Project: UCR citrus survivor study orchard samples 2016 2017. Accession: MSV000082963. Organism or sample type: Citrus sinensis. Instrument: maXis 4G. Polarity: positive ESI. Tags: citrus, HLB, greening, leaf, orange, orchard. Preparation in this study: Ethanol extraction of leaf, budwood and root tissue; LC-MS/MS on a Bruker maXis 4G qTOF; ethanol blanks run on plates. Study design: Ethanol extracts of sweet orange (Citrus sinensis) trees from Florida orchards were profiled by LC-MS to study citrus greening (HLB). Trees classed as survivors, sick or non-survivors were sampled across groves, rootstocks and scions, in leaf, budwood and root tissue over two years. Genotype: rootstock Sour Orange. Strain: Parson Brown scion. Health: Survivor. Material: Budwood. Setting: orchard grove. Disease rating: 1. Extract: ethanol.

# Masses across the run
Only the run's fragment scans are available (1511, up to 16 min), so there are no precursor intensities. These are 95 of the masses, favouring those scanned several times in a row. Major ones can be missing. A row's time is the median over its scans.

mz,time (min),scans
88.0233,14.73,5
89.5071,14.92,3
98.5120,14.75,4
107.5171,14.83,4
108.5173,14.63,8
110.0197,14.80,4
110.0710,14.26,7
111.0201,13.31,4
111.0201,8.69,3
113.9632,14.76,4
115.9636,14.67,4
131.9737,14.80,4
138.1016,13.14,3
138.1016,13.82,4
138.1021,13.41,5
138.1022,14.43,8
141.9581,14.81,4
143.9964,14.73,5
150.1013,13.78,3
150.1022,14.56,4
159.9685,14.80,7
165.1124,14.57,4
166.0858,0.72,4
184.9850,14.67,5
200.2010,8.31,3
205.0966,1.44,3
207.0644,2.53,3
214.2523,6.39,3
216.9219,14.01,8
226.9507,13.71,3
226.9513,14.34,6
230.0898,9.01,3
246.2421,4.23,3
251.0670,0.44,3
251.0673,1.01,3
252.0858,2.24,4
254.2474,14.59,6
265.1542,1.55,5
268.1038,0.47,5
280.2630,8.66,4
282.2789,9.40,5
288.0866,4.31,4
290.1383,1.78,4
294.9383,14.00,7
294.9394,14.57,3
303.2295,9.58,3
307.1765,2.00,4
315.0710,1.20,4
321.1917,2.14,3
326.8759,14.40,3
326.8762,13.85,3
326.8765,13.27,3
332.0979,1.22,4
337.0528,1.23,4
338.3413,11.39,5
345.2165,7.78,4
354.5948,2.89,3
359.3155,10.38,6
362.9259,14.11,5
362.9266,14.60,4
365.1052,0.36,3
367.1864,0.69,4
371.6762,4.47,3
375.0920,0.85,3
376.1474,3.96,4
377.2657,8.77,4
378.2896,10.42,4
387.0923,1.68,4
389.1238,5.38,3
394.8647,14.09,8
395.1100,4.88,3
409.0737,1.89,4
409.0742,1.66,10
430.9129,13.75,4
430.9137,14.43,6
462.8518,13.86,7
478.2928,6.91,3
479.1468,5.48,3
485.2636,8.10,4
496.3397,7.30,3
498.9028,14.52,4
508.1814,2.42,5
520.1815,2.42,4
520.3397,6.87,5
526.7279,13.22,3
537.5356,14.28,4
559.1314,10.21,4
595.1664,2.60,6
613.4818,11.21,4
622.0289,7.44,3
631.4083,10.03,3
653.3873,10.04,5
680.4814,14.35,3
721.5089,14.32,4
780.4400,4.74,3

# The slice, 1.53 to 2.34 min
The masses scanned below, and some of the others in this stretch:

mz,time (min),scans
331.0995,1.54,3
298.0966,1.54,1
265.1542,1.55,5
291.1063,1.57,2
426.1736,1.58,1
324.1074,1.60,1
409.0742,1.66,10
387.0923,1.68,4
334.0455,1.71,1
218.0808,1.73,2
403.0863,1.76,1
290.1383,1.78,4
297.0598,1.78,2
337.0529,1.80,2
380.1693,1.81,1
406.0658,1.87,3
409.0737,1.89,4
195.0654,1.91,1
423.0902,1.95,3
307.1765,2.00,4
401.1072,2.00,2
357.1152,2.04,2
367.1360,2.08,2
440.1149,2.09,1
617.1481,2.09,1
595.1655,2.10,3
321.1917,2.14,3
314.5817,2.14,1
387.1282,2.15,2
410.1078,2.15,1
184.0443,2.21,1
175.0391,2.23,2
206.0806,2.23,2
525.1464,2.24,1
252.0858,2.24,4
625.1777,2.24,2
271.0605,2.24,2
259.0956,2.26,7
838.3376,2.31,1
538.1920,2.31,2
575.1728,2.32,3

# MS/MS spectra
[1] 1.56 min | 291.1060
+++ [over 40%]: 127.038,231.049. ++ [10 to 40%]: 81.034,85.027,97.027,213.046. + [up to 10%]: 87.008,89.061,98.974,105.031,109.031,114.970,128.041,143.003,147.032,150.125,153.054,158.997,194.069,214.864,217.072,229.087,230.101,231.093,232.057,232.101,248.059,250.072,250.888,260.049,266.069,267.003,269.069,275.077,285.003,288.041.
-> The ion is C12H19O8+. This scan alone may not settle the call.
Fragment ions:
- 275.077: C11H15O8+ (CH4 lost)
- 231.049: C9H11O7+ (C3H8O lost)
- 127.038: C6H7O3+
- 97.027: C5H5O2+
- 87.008: C3H3O3+
- 81.034: C5H5O+

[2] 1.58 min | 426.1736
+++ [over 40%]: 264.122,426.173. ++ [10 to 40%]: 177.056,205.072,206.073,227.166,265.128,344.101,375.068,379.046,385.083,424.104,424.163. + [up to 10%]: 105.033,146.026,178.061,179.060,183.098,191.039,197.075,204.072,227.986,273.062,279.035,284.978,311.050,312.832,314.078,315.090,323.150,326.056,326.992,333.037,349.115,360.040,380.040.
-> Tentative composition C20H28NO9+. This scan alone may not settle the call.
Fragment ions:
- 426.173: C20H28NO9+ precursor
- 323.150: C17H23O6+
- 273.062: C11H13O8+
- 264.122: C14H18NO4+
- 205.072: C8H13O6+
- 177.056: C10H9O3+
- 105.033: C7H5O+

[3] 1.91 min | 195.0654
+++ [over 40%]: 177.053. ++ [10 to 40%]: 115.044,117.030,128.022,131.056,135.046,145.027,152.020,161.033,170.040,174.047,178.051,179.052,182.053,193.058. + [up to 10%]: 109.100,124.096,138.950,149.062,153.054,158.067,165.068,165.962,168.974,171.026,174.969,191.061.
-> The ion is C10H11O4+. Much of the strong signal is not assigned to this ion.

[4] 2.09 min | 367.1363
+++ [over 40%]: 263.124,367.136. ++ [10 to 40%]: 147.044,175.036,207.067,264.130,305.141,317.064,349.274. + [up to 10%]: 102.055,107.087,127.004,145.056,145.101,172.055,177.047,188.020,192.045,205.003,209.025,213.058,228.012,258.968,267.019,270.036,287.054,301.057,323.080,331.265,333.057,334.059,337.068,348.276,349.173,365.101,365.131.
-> Tentative composition C16H24NaO8+. This scan alone may not settle the call.

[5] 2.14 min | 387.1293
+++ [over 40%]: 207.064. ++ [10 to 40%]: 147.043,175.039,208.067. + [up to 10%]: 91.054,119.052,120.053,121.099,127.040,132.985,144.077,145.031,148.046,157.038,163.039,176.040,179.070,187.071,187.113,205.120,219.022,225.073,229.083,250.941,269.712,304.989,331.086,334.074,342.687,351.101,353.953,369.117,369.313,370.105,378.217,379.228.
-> Ion C17H23O10+, likely [M+H]+ of C17H22O10; structure open. This scan alone may not settle the call.
Fragment ions:
- 369.117: C17H21O9+ (H2O lost)
- 207.064: C11H11O4+
- 175.039: C10H7O3+
- 147.043: C9H7O2+

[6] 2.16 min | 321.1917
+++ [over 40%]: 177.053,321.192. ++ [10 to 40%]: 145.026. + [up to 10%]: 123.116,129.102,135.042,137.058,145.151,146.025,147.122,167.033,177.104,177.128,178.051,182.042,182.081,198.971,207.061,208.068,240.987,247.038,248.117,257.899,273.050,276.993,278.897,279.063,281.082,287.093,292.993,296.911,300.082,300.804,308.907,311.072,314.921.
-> Ion C16H25N4O3+, likely [M+H]+ of C16H24N4O3; structure open. This scan alone may not settle the call.
Chance of each structure for C16H24N4O3 [M+H]+:
- COc1cc(C=CC(=O)NCCCCCNC(=N)N)ccc1O (in silico), p=15%
- not listed, p=85%
Fragment ions:
- 321.192: C16H25N4O3+ precursor
- 182.081: C9H12NO3+
- 177.128: C12H17O+
- 129.102: C6H13N2O+
- 123.116: C9H15+

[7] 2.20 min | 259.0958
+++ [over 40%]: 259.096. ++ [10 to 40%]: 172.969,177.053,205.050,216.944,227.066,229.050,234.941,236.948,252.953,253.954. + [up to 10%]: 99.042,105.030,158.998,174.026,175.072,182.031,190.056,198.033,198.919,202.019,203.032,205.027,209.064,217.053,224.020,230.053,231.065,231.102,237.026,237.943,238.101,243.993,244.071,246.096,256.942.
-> Tentative composition C15H15O4+.

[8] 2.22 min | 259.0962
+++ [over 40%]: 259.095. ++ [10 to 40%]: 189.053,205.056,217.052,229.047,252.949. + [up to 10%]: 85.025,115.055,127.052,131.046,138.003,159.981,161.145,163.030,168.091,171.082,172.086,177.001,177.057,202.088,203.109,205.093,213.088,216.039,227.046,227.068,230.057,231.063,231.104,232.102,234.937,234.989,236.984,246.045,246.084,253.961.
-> The ion is C15H15O4+.

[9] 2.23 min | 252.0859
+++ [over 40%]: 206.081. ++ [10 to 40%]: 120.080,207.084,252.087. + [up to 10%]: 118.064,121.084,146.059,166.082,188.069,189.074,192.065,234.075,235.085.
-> Likely n-carboxyacetyl-d-phenylalanine, O=C(O)CC(=O)NC(Cc1ccccc1)C(=O)O (C12H13NO5, [M+H]+). Class: Carboxylic acids and derivatives.
Chance of each structure for C12H13NO5 [M+H]+:
- n-carboxyacetyl-d-phenylalanine, O=C(O)CC(=O)NC(Cc1ccccc1)C(=O)O, p=74%
- not listed, p=26%
Fragment ions:
- 252.087: C12H14NO5+ precursor
- 234.075: C12H12NO4+ (H2O lost)
- 206.081: C11H12NO3+ (CH2O2 lost)
- 188.069: C11H10NO2+ (CH2O2 + H2O lost)
- 146.059: C9H8NO+
- 120.080: C8H10N+ phenylalanine immonium

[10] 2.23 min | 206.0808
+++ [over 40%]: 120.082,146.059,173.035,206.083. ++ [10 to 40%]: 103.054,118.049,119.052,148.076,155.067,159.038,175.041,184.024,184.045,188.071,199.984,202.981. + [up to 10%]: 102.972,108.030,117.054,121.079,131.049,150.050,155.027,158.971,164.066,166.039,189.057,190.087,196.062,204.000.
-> Precursor loses H2O to 188.071, C2H4O2 to 146.059, C2H5NO2 to 131.049. No formula scored well. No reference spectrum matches.

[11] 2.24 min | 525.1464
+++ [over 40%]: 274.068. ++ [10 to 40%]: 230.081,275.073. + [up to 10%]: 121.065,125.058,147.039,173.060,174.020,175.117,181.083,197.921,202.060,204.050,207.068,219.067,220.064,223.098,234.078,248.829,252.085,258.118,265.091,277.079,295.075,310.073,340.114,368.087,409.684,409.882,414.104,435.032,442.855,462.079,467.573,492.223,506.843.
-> Comes out with scan 9, and the two masses fit one molecule, C12H13NO5, as [M+H]+ there and [2M+Na]+ here. [2M+Na]+ of C12H13NO5; best candidate, uncertain: n-carboxyacetyl-d-phenylalanine, O=C(O)CC(=O)NC(Cc1ccccc1)C(=O)O. Class: Carboxylic acids and derivatives. This ion alone may not settle the call.
Fragment ions:
- 230.081: C13H12NO3+

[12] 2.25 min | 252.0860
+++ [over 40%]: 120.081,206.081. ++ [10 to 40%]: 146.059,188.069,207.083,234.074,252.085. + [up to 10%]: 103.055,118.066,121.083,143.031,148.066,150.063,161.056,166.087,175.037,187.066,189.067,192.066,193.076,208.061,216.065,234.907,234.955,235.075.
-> Likely n-carboxyacetyl-d-phenylalanine, O=C(O)CC(=O)NC(Cc1ccccc1)C(=O)O (C12H13NO5, [M+H]+). Class: Carboxylic acids and derivatives.
Chance of each structure for C12H13NO5 [M+H]+:
- n-carboxyacetyl-d-phenylalanine, O=C(O)CC(=O)NC(Cc1ccccc1)C(=O)O, p=74%
- not listed, p=26%
Fragment ions:
- 252.085: C12H14NO5+ precursor
- 234.074: C12H12NO4+ (H2O lost)
- 206.081: C11H12NO3+ (CH2O2 lost)
- 188.069: C11H10NO2+ (CH2O2 + H2O lost)
- 166.087: C9H12NO2+ (piece *NC(Cc1ccccc1)C(=O)O)
- 146.059: C9H8NO+
- 120.081: C8H10N+ phenylalanine immonium
- 118.066: C8H8N+

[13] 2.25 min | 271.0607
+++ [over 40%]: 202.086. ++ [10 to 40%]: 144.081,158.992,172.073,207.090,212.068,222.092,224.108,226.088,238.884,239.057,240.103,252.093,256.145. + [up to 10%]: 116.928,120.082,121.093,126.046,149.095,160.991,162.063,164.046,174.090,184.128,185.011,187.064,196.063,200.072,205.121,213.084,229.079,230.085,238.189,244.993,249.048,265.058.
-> Fragments with one fitting formula: 120.082 C8H10N+. No formula scored well. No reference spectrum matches.

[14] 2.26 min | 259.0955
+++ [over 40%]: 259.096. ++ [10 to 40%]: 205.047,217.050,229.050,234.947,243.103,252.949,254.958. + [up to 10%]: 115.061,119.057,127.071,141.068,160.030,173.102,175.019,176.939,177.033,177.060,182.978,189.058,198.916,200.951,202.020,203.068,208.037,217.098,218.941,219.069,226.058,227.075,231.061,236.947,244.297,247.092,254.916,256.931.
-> The ion is C15H15O4+. This scan alone may not settle the call.

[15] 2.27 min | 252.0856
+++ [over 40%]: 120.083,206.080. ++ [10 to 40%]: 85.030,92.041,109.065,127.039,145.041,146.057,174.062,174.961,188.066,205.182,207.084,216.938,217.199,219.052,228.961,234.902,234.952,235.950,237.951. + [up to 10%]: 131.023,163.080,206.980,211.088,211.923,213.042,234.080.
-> Tentative composition C12H14NO5+.

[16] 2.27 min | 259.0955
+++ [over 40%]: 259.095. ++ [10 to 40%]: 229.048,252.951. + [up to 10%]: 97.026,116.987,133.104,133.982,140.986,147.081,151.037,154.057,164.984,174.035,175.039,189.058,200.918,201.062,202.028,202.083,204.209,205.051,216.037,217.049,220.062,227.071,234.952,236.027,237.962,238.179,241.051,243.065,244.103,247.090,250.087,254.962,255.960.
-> The ion is C15H15O4+. This scan alone may not settle the call.

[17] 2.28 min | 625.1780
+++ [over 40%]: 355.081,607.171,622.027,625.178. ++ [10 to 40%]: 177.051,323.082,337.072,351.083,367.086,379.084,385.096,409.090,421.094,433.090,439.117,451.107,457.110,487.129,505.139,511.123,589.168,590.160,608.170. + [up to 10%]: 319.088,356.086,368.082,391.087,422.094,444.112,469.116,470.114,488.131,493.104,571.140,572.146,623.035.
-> The ion is C28H33O16+.
Fragment ions:
- 625.178: C28H33O16+ precursor
- 571.140: C28H27O13+ (3 H2O lost)
- 511.123: C26H23O11+
- 487.129: C17H27O16+
- 469.116: C17H25O15+
- 457.110: C23H21O10+
- 451.107: C17H23O14+
- 421.094: C16H21O13+
- 391.087: C15H19O12+
- 385.096: C13H21O13+
- 379.084: C14H19O12+
- 367.086: C13H19O12+
- 355.081: C19H15O7+
- 351.083: C20H15O6+
- 337.072: C19H13O6+
- 323.082: C8H19O13+
- 319.088: C9H19O12+

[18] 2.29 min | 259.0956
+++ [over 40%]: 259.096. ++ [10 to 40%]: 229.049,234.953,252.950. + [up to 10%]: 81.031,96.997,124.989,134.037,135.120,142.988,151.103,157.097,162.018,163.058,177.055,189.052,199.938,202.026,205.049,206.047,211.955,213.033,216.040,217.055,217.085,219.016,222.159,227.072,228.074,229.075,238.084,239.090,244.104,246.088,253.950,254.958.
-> Tentative composition C15H15O4+.

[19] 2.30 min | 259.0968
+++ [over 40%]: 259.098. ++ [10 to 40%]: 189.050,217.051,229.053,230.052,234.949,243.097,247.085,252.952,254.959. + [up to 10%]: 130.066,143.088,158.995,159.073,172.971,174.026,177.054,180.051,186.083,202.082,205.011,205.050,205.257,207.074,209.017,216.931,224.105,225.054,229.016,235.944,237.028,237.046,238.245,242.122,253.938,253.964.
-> Tentative composition C15H15O4+. Much of the strong signal is not assigned to this ion.

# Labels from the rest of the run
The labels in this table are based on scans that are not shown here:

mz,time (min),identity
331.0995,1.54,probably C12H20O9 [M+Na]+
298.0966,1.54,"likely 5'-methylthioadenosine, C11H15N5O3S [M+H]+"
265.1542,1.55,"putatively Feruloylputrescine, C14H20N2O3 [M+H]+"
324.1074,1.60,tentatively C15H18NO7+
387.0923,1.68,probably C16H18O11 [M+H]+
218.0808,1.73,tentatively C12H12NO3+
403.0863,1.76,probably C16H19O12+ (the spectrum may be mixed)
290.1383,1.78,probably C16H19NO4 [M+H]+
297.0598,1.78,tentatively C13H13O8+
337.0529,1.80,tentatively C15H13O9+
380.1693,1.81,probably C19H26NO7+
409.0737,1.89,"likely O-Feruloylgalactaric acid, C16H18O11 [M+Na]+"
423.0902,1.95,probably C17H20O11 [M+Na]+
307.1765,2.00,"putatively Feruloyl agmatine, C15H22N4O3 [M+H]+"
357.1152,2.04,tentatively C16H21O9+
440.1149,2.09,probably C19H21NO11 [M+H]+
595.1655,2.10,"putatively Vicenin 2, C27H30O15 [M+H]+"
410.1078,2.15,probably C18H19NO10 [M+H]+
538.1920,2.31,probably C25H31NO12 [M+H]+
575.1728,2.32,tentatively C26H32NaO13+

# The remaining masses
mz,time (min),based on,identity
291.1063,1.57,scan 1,probably C12H19O8+
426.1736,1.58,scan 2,tentatively C20H28NO9+
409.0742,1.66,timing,probably [M+Na]+ of the molecule that gives 387.0923 (C16H18O11)
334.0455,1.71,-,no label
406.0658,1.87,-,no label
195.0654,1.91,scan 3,probably C10H11O4+ (the spectrum may be mixed)
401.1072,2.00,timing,probably [M+H]+ of the molecule that gives 423.0902 (C17H20O11)
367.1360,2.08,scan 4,tentatively C16H24NaO8+
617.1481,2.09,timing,probably [M+Na]+ of the molecule that gives 595.1655 (putatively Vicenin 2)
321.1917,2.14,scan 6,probably C16H24N4O3 [M+H]+
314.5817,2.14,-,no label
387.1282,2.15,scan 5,probably C17H22O10 [M+H]+
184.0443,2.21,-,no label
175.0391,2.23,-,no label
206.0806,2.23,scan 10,no label
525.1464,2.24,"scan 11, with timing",probably [2M+Na]+ of the molecule that gives 252.0858 (likely n-carboxyacetyl-d-phenylalanine)
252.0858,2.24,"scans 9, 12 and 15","likely n-carboxyacetyl-d-phenylalanine, C12H13NO5 [M+H]+"
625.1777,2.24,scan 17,C28H33O16+
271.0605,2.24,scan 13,no label
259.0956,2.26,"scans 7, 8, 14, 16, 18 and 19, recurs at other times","tentatively C15H15O4+ (perhaps background, or a peak's tail)"
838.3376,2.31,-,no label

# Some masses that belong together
- At 1.68 min, 2 masses probably come from one molecule, C16H18O11: 387.0923 [M+H]+ and 409.0742 [M+Na]+.
- At 1.95 min, 2 masses probably come from one molecule, C17H20O11: 423.0902 [M+Na]+ and 401.1072 [M+H]+.
- At 2.10 min, 2 masses probably come from one molecule, putatively Vicenin 2 (C27H30O15): 595.1655 [M+H]+ and 617.1481 [M+Na]+.
- At 2.24 min, 2 masses probably come from one molecule, likely n-carboxyacetyl-d-phenylalanine (C12H13NO5): 252.0858 [M+H]+ and 525.1464 [2M+Na]+.